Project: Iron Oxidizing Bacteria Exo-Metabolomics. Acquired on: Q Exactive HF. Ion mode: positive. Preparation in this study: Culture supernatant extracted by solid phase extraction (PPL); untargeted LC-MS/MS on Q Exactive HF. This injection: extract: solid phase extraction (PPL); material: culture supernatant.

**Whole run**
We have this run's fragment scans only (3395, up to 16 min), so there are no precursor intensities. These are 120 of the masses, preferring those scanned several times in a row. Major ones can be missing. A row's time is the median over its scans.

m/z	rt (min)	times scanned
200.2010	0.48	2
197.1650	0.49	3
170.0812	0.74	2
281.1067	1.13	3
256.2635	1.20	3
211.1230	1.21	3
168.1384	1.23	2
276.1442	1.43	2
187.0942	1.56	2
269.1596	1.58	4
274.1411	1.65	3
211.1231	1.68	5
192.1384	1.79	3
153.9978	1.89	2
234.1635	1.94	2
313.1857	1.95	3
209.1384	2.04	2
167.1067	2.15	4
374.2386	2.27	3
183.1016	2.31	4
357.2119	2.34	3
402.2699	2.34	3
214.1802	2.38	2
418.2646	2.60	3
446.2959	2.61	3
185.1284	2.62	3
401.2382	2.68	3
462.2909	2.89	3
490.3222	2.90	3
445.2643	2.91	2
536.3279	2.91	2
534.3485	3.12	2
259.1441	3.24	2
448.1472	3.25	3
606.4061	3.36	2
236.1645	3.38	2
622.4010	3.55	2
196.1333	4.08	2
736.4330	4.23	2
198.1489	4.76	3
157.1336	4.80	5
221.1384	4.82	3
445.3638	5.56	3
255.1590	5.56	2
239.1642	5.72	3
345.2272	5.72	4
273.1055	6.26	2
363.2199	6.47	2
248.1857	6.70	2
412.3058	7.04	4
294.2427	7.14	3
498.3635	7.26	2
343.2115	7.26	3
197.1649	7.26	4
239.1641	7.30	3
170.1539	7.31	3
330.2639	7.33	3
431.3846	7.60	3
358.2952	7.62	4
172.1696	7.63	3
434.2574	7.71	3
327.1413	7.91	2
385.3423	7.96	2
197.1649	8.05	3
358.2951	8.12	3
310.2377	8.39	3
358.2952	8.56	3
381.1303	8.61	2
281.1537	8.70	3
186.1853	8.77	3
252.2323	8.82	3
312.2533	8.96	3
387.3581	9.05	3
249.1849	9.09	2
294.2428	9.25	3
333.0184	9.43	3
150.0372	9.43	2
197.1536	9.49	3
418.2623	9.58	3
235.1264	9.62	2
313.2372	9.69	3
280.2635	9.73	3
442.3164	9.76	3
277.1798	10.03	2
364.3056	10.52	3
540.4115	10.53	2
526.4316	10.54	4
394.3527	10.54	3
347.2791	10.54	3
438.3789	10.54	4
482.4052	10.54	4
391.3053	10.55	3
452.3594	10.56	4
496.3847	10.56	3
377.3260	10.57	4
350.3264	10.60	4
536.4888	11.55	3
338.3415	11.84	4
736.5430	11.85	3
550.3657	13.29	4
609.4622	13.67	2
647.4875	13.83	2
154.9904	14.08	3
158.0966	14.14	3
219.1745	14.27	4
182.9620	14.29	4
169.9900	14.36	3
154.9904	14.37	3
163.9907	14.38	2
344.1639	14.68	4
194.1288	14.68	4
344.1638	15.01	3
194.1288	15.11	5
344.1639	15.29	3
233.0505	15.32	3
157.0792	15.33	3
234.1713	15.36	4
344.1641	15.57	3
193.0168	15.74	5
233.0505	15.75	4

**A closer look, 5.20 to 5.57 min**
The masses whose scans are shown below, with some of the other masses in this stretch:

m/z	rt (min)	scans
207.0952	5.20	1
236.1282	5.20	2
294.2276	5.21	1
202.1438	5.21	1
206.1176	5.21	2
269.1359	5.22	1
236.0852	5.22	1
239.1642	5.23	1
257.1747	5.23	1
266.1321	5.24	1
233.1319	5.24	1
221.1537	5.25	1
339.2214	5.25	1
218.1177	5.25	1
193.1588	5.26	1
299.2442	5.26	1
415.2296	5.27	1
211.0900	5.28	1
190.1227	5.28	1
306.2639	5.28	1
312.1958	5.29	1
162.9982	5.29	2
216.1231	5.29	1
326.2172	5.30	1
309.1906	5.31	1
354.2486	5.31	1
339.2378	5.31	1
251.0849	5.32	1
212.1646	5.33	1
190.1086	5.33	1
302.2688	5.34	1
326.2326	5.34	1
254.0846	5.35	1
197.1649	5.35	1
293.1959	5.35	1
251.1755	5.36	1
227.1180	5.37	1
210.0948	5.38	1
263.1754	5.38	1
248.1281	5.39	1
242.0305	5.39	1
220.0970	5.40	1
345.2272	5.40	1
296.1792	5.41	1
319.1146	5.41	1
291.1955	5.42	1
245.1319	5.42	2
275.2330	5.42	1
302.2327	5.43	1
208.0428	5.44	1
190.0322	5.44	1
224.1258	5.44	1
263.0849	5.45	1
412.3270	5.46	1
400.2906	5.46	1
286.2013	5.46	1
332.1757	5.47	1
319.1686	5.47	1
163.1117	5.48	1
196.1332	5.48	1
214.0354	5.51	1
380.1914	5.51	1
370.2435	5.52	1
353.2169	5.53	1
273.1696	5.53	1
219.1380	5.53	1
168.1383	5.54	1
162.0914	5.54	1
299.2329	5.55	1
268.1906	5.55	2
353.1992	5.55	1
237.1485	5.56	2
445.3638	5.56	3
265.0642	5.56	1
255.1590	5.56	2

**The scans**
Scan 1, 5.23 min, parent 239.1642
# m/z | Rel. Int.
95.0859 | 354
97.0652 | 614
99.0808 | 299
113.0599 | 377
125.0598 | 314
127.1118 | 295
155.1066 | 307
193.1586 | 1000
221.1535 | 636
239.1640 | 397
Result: Ion formula C14H23O3+; adduct and structure open. (p = 1.00).
Peaks: 239.1640 = C14H23O3+ (precursor) | 221.1535 = C14H21O2+ loss of H2O | 193.1586 = C13H21O+ loss of CH2O2 | 155.1066 = C9H15O2+ loss of C5H8O | 127.1118 = C8H15O+ loss of C6H8O2 | 125.0598 = C7H9O2+ loss of C7H14O | 113.0599 = C6H9O2+ loss of C8H14O | 99.0808 = C6H11O+ loss of C8H12O2 | 97.0652 = C6H9O+ loss of C8H14O2 | 95.0859 = C7H11+ loss of C7H12O3

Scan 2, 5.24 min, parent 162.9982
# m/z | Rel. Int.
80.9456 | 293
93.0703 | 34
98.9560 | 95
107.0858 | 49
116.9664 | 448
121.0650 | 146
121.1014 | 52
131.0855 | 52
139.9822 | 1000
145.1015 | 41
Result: Likely inorganic or metal-containing ion. (p = 0.80)

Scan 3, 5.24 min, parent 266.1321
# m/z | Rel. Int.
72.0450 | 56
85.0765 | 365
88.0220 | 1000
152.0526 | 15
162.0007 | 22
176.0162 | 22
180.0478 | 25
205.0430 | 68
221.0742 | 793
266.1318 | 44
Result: Mass differences fit C2H7N to 221.0742. Small ions: 85.0765 C4H9N2+, 72.0450 C3H6NO+. No confident formula. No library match.

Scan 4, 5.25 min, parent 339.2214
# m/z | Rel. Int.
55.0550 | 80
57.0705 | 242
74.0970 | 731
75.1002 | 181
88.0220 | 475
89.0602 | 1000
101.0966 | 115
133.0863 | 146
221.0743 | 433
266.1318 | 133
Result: Small ions: 133.0863 C6H13O3+, 101.0966 C6H13O+, 89.0602 C4H9O2+, 74.0970 C4H12N+. No confident formula. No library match.

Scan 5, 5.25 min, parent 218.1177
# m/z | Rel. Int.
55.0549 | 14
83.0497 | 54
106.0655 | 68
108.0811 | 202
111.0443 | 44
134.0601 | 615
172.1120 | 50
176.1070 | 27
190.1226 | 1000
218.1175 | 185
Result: [M+H-H2O]+ of C13H17NO3; a weak lead is 6-(4-methylanilino)-6-oxohexanoic acid, Cc1ccc(NC(=O)CCCCC(=O)O)cc1 or something close to it. (p = 0.51).
Peaks: 218.1175 = C13H16NO2+ (precursor) | 190.1226 = C12H16NO+ loss of CO | 172.1120 = C12H14N+ loss of CH2O2 | 134.0601 = C8H8NO+ loss of C5H8O | 111.0443 = C6H7O2+ loss of C7H9N | 108.0811 = C7H10N+ loss of C6H6O2 | 106.0655 = C7H8N+ loss of C6H8O2 | 83.0497 = C5H7O+ loss of C8H9NO
Chance of each structure for C13H17NO3 [M+H-H2O]+: 6-(4-methylanilino)-6-oxohexanoic acid, Cc1ccc(NC(=O)CCCCC(=O)O)cc1 39% | something else 61%

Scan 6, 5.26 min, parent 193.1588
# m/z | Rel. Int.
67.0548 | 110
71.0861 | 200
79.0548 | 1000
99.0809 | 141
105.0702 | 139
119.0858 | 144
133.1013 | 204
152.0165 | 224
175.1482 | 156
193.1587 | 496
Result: Ion formula C13H21O+; adduct and structure open. (p = 1.00).
Peaks: 193.1587 = C13H21O+ (precursor) | 175.1482 = C13H19+ loss of H2O | 133.1013 = C10H13+ loss of C3H8O | 119.0858 = C9H11+ loss of C4H10O | 105.0702 = C8H9+ loss of C5H12O | 99.0809 = C6H11O+ loss of C7H10 | 79.0548 = C6H7+ loss of C7H14O | 71.0861 = C5H11+ loss of C8H10O | 67.0548 = C5H7+ loss of C8H14O

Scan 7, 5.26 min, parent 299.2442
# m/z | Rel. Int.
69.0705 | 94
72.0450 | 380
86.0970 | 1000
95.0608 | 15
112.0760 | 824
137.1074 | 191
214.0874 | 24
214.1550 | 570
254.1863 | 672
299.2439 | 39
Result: Mass differences fit C2H7N to 254.1863. Formula candidates: C15H31N4O2+ 0.77. The first would be C15H30N4O2 as [M+H]+. Assuming C15H31N4O2+: peaks explained: 254.1863 C13H24N3O2+, 214.1550 C10H20N3O2+, 137.1074 C8H13N2+, 112.0760 C6H10NO+, 86.0970 C5H12N+, 72.0450 C3H6NO+, 69.0705 C5H9+. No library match.

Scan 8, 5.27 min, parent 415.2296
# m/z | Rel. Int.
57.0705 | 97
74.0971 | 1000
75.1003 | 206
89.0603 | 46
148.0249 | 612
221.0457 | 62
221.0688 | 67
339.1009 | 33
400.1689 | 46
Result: Small ions: 74.0971 C4H12N+, 57.0705 C4H9+. No confident formula. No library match.

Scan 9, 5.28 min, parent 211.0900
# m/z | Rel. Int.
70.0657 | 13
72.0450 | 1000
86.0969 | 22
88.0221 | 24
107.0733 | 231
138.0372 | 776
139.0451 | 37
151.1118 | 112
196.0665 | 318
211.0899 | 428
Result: Ion C10H15N2OS+, likely [M+H]+ of C10H14N2OS; structure open. (p = 0.80).
Peaks: 211.0899 = C10H15N2OS+ (precursor) | 196.0665 = C9H12N2OS+• | 151.1118 = C10H15O+ loss of N2S | 138.0372 = C7H8NS+ loss of C3H7NO | 107.0733 = C7H9N+• | 72.0450 = C3H6NO+ loss of C7H9NS

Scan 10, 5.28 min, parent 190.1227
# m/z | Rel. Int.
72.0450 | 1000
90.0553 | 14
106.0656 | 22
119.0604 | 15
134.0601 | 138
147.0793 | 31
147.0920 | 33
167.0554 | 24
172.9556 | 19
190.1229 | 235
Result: Ion formula C12H16NO+; adduct and structure open. May be an in-source fragment. (p = 0.99).
Peaks: 190.1229 = C12H16NO+ (precursor) | 134.0601 = C8H8NO+ loss of C4H8 | 72.0450 = C3H6NO+ loss of C9H10

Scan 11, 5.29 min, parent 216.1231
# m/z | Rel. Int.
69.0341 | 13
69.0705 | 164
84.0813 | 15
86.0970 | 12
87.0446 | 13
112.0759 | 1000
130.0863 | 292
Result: Ion formula C10H18NO4+; adduct and structure open. (p = 1.00). Class: Piperidines.
Peaks: 130.0863 = C6H12NO2+ loss of C4H6O2 | 112.0759 = C6H10NO+ loss of C4H8O3 | 69.0705 = C5H9+ loss of C5H9NO4

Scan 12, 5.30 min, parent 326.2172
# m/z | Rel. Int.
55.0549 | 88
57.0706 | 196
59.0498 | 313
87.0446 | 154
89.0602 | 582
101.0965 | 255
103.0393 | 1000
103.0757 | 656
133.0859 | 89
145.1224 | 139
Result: Ion C14H32NO7+, likely [M+NH4]+ of C14H28O7; structure open. (p = 0.97).
Peaks: 145.1224 = C8H17O2+ loss of C6H15NO5 | 133.0859 = C6H13O3+ loss of C8H19NO4 | 103.0757 = C5H11O2+ | 103.0393 = C4H7O3+ | 101.0965 = C6H13O+ | 89.0602 = C4H9O2+ | 87.0446 = C4H7O2+ | 59.0498 = C3H7O+ | 57.0706 = C4H9+ | 55.0549 = C4H7+
Chance of each structure for C14H28O7 [M+NH4]+: 2-[2-[2-[2-(2-butoxyethoxy)ethoxy]ethoxy]ethoxy]acetic acid, CCCCOCCOCCOCCOCCOCC(=O)O 46% | something else 54%

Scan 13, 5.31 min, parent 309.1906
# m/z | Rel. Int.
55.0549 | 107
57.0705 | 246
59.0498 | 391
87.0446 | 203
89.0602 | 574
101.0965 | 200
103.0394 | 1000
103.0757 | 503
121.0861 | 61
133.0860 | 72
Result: Comes out with scan 12, and the two masses fit one molecule, C14H28O7, as [M+NH4]+ there and [M+H]+ here. So this ion is probably C14H29O7+.
Peaks: 133.0860 = C6H13O3+ loss of C8H16O4 | 121.0861 = C5H13O3+ loss of C9H16O4 | 103.0757 = C5H11O2+ | 103.0394 = C4H7O3+ | 101.0965 = C6H13O+ | 89.0602 = C4H9O2+ | 87.0446 = C4H7O2+ | 59.0498 = C3H7O+ | 57.0705 = C4H9+ | 55.0549 = C4H7+
Chance of each structure for C14H28O7 [M+H]+: 2-[2-[2-[2-(2-butoxyethoxy)ethoxy]ethoxy]ethoxy]acetic acid, CCCCOCCOCCOCCOCCOCC(=O)O 41% | something else 59%

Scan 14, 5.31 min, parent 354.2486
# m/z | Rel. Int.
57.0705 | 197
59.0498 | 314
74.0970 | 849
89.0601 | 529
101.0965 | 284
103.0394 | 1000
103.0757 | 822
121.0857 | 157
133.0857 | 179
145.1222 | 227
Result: Ion formula C16H36NO7+; adduct and structure open. (p = 1.00).
Peaks: 145.1222 = C8H17O2+ | 133.0857 = C6H13O3+ | 121.0857 = C5H13O3+ | 103.0757 = C5H11O2+ | 103.0394 = C4H7O3+ | 101.0965 = C6H13O+ | 89.0601 = C4H9O2+ | 59.0498 = C3H7O+ | 57.0705 = C4H9+

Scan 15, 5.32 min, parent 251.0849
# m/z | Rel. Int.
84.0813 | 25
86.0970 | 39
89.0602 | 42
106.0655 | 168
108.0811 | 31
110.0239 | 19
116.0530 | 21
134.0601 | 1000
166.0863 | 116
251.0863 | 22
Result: Ion C12H15N2O2S+, likely [M+H]+ of C12H14N2O2S; structure open. (p = 1.00).
Peaks: 251.0863 = C12H15N2O2S+ (precursor) | 166.0863 = C9H12NO2+ loss of C3H3NS | 134.0601 = C8H8NO+ loss of C4H7NOS | 106.0655 = C7H8N+ loss of C5H7NO2S
Chance of each structure for C12H14N2O2S [M+H]+: CN(C(=O)NC1CCSC1=O)c1ccccc1 (in silico) 17% | something else 83%

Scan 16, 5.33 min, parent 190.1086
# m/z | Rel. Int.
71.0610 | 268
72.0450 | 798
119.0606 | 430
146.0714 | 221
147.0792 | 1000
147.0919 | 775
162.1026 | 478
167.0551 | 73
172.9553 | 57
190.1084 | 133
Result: Ion C9H12N5+, likely [M+H]+ of C9H11N5; structure open.

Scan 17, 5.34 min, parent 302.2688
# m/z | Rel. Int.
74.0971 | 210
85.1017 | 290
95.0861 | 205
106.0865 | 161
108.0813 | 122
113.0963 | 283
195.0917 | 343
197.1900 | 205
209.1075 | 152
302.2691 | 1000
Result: Ion formula C17H36NO3+; adduct and structure open. (p = 1.00).
Peaks: 302.2691 = C17H36NO3+ (precursor) | 197.1900 = C13H25O+ loss of C4H11NO2 | 113.0963 = C7H13O+ loss of C10H23NO2 | 95.0861 = C7H11+ | 85.1017 = C6H13+

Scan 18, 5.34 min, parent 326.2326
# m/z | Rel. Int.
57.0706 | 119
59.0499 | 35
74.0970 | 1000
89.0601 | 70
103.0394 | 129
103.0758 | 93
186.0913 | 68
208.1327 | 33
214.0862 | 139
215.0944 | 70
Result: Ion formula C18H32NO4+; adduct and structure open. (p = 0.99).
Peaks: 103.0758 = C5H11O2+ | 103.0394 = C4H7O3+ | 74.0970 = C4H12N+ | 57.0706 = C4H9+

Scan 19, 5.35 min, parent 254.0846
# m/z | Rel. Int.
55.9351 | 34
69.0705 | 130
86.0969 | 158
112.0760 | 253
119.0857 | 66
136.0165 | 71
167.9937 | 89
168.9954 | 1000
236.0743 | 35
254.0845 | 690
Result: Ion formula probably C12H16NO3S+. (p = 0.65).
Peaks: 254.0845 = C12H16NO3S+ (precursor) | 168.9954 = C7H5O3S+ loss of C5H11N | 119.0857 = C9H11+ loss of C3H5NO3S | 112.0760 = C6H10NO+ loss of C6H6O2S | 86.0969 = C5H12N+ loss of C7H4O3S | 69.0705 = C5H9+ loss of C7H7NO3S

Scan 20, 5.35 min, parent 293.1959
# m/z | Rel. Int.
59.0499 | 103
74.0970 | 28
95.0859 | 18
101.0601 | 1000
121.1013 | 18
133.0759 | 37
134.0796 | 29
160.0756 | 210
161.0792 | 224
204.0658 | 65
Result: Small ions: 101.0601 C5H9O2+. Formula candidates: C14H29O6+ 0.17. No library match.

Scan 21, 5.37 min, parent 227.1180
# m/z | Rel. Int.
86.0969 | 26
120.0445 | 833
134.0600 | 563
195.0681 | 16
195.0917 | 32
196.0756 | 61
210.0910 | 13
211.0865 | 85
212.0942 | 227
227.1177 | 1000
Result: Ion formula C14H15N2O+; adduct and structure open. (p = 1.00). Class: Benzene and substituted derivatives.
Peaks: 227.1177 = C14H15N2O+ (precursor) | 212.0942 = C13H12N2O+• | 211.0865 = C13H11N2O+ loss of CH4 | 196.0756 = C13H10NO+ loss of CH5N | 134.0600 = C8H8NO+ loss of C6H7N | 120.0445 = C7H6NO+ loss of C7H9N

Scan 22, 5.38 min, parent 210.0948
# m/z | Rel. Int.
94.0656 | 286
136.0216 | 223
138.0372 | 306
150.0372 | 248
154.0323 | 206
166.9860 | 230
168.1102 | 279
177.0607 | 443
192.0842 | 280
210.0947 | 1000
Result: Ion formula probably C11H16NOS+. (p = 0.82).
Peaks: 210.0947 = C11H16NOS+ (precursor) | 192.0842 = C11H14NS+ loss of H2O | 177.0607 = C10H11NS+• | 154.0323 = C7H8NOS+ loss of C4H8 | 150.0372 = C8H8NS+ loss of C3H8O | 138.0372 = C7H8NS+ loss of C4H8O | 136.0216 = C7H6NS+ loss of C4H10O | 94.0656 = C6H8N+ loss of C5H8OS

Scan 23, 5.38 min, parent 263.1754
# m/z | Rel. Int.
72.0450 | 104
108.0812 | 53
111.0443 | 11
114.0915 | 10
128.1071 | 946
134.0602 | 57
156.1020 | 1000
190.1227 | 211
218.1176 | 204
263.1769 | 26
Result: Ion formula C15H23N2O2+; adduct and structure open. (p = 0.99). Class: Benzene and substituted derivatives.
Peaks: 263.1769 = C15H23N2O2+ (precursor) | 218.1176 = C13H16NO2+ loss of C2H7N | 190.1227 = C12H16NO+ loss of C3H7NO | 156.1020 = C8H14NO2+ loss of C7H9N | 134.0602 = C8H8NO+ loss of C7H15NO | 128.1071 = C7H14NO+ loss of C8H9NO | 108.0812 = C7H10N+ loss of C8H13NO2 | 72.0450 = C3H6NO+ loss of C12H17NO

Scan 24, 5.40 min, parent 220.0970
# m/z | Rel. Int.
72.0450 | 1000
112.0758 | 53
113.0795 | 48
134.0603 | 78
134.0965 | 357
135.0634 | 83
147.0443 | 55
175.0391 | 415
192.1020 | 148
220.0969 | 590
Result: Ion formula C12H14NO3+; adduct and structure open. (p = 0.96).
Peaks: 220.0969 = C12H14NO3+ (precursor) | 192.1020 = C11H14NO2+ loss of CO | 175.0391 = C10H7O3+ loss of C2H7N | 147.0443 = C9H7O2+ loss of C3H7NO | 134.0965 = C9H12N+ loss of C3H2O3 | 134.0603 = C8H8NO+ loss of C4H6O2 | 112.0758 = C6H10NO+ loss of C6H4O2 | 72.0450 = C3H6NO+ loss of C9H8O2

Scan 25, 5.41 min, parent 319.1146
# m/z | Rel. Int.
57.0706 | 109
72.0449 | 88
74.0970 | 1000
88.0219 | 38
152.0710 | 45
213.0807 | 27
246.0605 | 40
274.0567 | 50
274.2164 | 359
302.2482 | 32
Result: Small ions: 74.0970 C4H12N+, 72.0449 C3H6NO+. No confident formula. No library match.

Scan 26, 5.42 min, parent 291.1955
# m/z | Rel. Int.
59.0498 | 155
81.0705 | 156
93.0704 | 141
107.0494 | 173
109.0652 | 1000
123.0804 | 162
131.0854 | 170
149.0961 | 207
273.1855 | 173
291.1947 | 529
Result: Ion formula C18H27O3+; adduct and structure open. (p = 1.00).
Peaks: 291.1947 = C18H27O3+ (precursor) | 273.1855 = C18H25O2+ loss of H2O | 149.0961 = C10H13O+ loss of C8H14O2 | 131.0854 = C10H11+ loss of C8H16O3 | 123.0804 = C8H11O+ loss of C10H16O2 | 109.0652 = C7H9O+ loss of C11H18O2 | 107.0494 = C7H7O+ loss of C11H20O2 | 93.0704 = C7H9+ loss of C11H18O3 | 81.0705 = C6H9+ | 59.0498 = C3H7O+

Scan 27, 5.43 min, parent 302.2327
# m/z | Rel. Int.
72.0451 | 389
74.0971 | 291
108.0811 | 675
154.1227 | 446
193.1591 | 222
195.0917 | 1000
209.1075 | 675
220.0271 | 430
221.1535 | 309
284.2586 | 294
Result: Ion formula probably C16H32NO4+. (p = 0.52).
Peaks: 221.1535 = C14H21O2+ | 193.1591 = C13H21O+ | 154.1227 = C9H16NO+ loss of C7H16O3 | 108.0811 = C7H10N+ | 74.0971 = C4H12N+ | 72.0451 = C3H6NO+

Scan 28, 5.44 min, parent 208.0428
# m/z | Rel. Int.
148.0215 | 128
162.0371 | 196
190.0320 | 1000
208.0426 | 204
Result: Ion C10H10NO2S+, likely [M+H]+ of C10H9NO2S; structure open. (p = 0.91).
Peaks: 208.0426 = C10H10NO2S+ (precursor) | 190.0320 = C10H8NOS+ loss of H2O | 162.0371 = C9H8NS+ loss of CH2O2 | 148.0215 = C8H6NS+ loss of C2H4O2

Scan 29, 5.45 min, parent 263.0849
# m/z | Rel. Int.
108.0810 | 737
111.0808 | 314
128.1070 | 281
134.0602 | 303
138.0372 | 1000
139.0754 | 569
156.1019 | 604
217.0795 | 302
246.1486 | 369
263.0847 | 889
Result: Ion formula probably C13H15N2O2S+. (p = 0.52).
Peaks: 263.0847 = C13H15N2O2S+ (precursor) | 217.0795 = C12H13N2S+ loss of CH2O2 | 139.0754 = C8H11O2+ loss of C5H4N2S | 138.0372 = C7H8NS+ loss of C6H7NO2 | 134.0602 = C8H8NO+ loss of C5H7NOS | 111.0808 = C7H11O+ loss of C6H4N2OS | 108.0810 = C7H10N+ loss of C6H5NO2S

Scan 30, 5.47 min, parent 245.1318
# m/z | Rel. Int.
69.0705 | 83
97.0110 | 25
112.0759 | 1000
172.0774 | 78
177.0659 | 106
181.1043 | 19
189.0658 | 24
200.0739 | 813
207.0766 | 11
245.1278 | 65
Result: Mass differences fit C2H7N to 200.0739. Small ions: 112.0759 C6H10NO+, 69.0705 C5H9+. No confident formula. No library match.

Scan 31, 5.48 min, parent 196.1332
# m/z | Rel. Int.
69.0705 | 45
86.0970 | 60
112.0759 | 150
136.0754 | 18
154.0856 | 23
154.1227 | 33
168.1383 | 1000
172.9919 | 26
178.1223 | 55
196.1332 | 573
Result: Ion formula C11H18NO2+; adduct and structure open. (p = 1.00).
Peaks: 196.1332 = C11H18NO2+ (precursor) | 178.1223 = C11H16NO+ loss of H2O | 168.1383 = C10H18NO+ loss of CO | 112.0759 = C6H10NO+ loss of C5H8O | 86.0970 = C5H12N+ loss of C6H6O2 | 69.0705 = C5H9+ loss of C6H9NO2

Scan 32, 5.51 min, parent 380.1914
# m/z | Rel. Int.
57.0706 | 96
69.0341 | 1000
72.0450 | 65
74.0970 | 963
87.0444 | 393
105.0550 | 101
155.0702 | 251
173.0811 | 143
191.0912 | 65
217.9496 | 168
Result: Ion formula C16H30NO9+; adduct and structure open. (p = 1.00). Class: Carboxylic acids and derivatives.
Peaks: 191.0912 = C8H15O5+ loss of C8H15NO4 | 173.0811 = C8H13O4+ | 155.0702 = C8H11O3+ | 105.0550 = C4H9O3+ | 87.0444 = C4H7O2+ | 69.0341 = C4H5O+ | 57.0706 = C4H9+

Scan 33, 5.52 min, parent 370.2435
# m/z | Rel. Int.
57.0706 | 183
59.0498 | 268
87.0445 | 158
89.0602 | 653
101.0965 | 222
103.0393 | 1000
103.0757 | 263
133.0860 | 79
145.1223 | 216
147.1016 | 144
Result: [M+NH4]+ of C16H32O8; best candidate, uncertain: CCCCOCCOCCOCCOCCOCCOCC(=O)O. (p = 0.64).
Peaks: 147.1016 = C7H15O3+ | 145.1223 = C8H17O2+ | 133.0860 = C6H13O3+ | 103.0757 = C5H11O2+ | 103.0393 = C4H7O3+ | 101.0965 = C6H13O+ | 89.0602 = C4H9O2+ | 87.0445 = C4H7O2+ | 59.0498 = C3H7O+ | 57.0706 = C4H9+
Chance of each structure for C16H32O8 [M+NH4]+: CCCCOCCOCCOCCOCCOCCOCC(=O)O 64% | CC(C)(C)OC(=O)COCCOCCOCCOCCOCCO 3% | something else 33%

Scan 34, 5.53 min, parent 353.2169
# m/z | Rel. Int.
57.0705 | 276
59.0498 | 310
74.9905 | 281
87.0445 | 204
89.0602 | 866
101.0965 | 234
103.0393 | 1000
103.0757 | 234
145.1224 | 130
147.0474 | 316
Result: Comes out with scan 33, and the two masses fit one molecule, C16H32O8, as [M+NH4]+ there and [M+H]+ here. [M+H]+ of C16H32O8; best candidate, uncertain: CCCCOCCOCCOCCOCCOCCOCC(=O)O. (p = 0.51).
Peaks: 145.1224 = C8H17O2+ | 103.0757 = C5H11O2+ | 103.0393 = C4H7O3+ | 101.0965 = C6H13O+ | 89.0602 = C4H9O2+ | 87.0445 = C4H7O2+ | 59.0498 = C3H7O+ | 57.0705 = C4H9+
Chance of each structure for C16H32O8 [M+H]+: CCCCOCCOCCOCCOCCOCCOCC(=O)O 51% | something else 49%

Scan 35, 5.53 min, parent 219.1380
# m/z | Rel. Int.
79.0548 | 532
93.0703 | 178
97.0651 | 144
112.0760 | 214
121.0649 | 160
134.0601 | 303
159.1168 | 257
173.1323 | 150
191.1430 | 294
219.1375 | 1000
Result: Ion formula C14H19O2+; adduct and structure open. (p = 1.00).
Peaks: 219.1375 = C14H19O2+ (precursor) | 191.1430 = C13H19O+ loss of CO | 173.1323 = C13H17+ loss of CH2O2 | 159.1168 = C12H15+ loss of C2H4O2 | 121.0649 = C8H9O+ loss of C6H10O | 97.0651 = C6H9O+ loss of C8H10O | 93.0703 = C7H9+ loss of C7H10O2 | 79.0548 = C6H7+ loss of C8H12O2

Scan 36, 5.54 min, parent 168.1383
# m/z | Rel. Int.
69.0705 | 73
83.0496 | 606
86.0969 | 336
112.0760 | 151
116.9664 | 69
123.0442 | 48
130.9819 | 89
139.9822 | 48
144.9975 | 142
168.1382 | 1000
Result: Ion formula C10H18NO+; adduct and structure open. May be an in-source fragment. (p = 1.00).
Peaks: 168.1382 = C10H18NO+ (precursor) | 112.0760 = C6H10NO+ loss of C4H8 | 86.0969 = C5H12N+ loss of C5H6O | 83.0496 = C5H7O+ loss of C5H11N | 69.0705 = C5H9+ loss of C5H9NO

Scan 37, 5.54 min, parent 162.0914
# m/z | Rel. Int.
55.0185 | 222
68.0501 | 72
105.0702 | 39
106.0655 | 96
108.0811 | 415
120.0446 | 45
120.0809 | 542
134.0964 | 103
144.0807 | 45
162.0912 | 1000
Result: Ion formula C10H12NO+; adduct and structure open. (p = 0.98).
Peaks: 162.0912 = C10H12NO+ (precursor) | 144.0807 = C10H10N+ loss of H2O | 134.0964 = C9H12N+ loss of CO | 120.0809 = C8H10N+ loss of C2H2O | 120.0446 = C7H6NO+ loss of C3H6 | 108.0811 = C7H10N+ loss of C3H2O | 106.0655 = C7H8N+ loss of C3H4O | 105.0702 = C8H9+ loss of C2H3NO | 68.0501 = C4H6N+ loss of C6H6O | 55.0185 = C3H3O+ loss of C7H9N
Chance of each structure for C10H11NO [M+H]+: N-methyl-N-phenylprop-2-enamide, C=CC(=O)N(C)c1ccccc1 39% | something else 61%

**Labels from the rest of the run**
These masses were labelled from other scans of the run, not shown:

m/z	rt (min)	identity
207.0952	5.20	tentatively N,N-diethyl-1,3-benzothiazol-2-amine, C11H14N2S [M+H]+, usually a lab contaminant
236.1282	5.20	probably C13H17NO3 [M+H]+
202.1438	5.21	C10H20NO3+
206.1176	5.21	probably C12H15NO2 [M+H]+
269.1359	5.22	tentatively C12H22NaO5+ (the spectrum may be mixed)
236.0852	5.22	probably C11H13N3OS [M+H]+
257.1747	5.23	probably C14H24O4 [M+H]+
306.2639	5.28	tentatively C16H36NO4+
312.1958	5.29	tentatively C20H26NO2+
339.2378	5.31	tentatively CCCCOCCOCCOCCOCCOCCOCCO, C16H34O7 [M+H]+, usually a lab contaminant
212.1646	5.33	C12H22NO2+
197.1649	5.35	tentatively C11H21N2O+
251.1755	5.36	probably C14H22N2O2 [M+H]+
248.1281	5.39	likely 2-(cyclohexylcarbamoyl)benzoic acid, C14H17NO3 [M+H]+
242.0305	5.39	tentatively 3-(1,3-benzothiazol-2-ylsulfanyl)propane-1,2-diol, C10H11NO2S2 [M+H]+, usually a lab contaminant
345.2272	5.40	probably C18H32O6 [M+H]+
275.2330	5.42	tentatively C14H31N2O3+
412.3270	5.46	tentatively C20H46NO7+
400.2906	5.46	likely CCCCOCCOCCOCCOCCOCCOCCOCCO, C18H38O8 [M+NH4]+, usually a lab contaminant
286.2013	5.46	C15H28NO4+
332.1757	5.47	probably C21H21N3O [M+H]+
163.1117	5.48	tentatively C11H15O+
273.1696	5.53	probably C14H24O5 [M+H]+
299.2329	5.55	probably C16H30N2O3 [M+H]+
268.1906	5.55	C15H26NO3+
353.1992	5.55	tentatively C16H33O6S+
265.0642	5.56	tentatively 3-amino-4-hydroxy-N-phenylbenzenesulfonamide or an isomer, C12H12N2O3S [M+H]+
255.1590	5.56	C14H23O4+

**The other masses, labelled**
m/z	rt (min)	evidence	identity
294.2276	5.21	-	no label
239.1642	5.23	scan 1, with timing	probably [M+H-H2O]+ of the molecule that gives 257.1747 (C14H24O4)
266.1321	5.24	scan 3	no label
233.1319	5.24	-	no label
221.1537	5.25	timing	probably [M+H-2H2O]+ of the molecule that gives 257.1747 (C14H24O4)
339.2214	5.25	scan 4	no label
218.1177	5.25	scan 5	tentatively 6-(4-methylanilino)-6-oxohexanoic acid or an isomer, C13H17NO3 [M+H-H2O]+
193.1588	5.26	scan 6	C13H21O+
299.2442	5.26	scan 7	no label
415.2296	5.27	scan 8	no label
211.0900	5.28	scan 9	probably C10H14N2OS [M+H]+
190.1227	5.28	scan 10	C12H16NO+
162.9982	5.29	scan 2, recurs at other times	probably an inorganic or metal-containing ion (perhaps background, or a peak's tail)
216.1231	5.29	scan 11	C10H18NO4+
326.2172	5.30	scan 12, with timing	probably [M+NH4]+ of the molecule that gives 309.1906 (C14H28O7)
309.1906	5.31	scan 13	probably C14H28O7 [M+H]+
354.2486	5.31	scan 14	C16H36NO7+
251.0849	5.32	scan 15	probably C12H14N2O2S [M+H]+
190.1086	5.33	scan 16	probably C9H11N5 [M+H]+
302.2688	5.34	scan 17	C17H36NO3+
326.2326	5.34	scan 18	C18H32NO4+
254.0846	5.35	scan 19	tentatively C12H16NO3S+
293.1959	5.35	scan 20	no label
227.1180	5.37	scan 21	C14H15N2O+
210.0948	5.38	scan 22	tentatively C11H16NOS+
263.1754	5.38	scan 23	C15H23N2O2+
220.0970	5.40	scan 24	C12H14NO3+
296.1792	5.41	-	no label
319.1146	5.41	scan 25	no label
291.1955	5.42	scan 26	C18H27O3+
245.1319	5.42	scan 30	no label
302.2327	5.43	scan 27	tentatively C16H32NO4+
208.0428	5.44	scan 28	probably C10H9NO2S [M+H]+
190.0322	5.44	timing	probably [M+H-H2O]+ of the molecule that gives 208.0428 (C10H9NO2S)
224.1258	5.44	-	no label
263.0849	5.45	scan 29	tentatively C13H15N2O2S+
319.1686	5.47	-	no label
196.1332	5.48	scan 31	C11H18NO2+
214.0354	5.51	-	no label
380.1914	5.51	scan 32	C16H30NO9+
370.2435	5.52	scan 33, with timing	probably [M+NH4]+ of the molecule that gives 353.2169 (tentatively CCCCOCCOCCOCCOCCOCCOCC(=O)O), usually a lab contaminant
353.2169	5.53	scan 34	tentatively CCCCOCCOCCOCCOCCOCCOCC(=O)O, C16H32O8 [M+H]+, usually a lab contaminant
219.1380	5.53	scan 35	C14H19O2+
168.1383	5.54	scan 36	C10H18NO+
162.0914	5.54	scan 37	C10H12NO+
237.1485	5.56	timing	probably [M+H-2H2O]+ of the molecule that gives 273.1696 (C14H24O5)
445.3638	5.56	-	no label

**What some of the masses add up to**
- At 5.23 min, 3 masses probably come from one molecule, C14H24O4: 257.1747 [M+H]+, 239.1642 [M+H-H2O]+ and 221.1537 [M+H-2H2O]+.
- At 5.31 min, 2 masses probably come from one molecule, C14H28O7: 309.1906 [M+H]+ and 326.2172 [M+NH4]+.
- At 5.44 min, 2 masses probably come from one molecule, C10H9NO2S: 208.0428 [M+H]+ and 190.0322 [M+H-H2O]+.
- At 5.53 min, 2 masses probably come from one molecule, tentatively CCCCOCCOCCOCCOCCOCCOCC(=O)O (C16H32O8), usually a lab contaminant: 353.2169 [M+H]+ and 370.2435 [M+NH4]+.
- At 5.53 min, 2 masses probably come from one molecule, C14H24O5: 273.1696 [M+H]+ and 237.1485 [M+H-2H2O]+.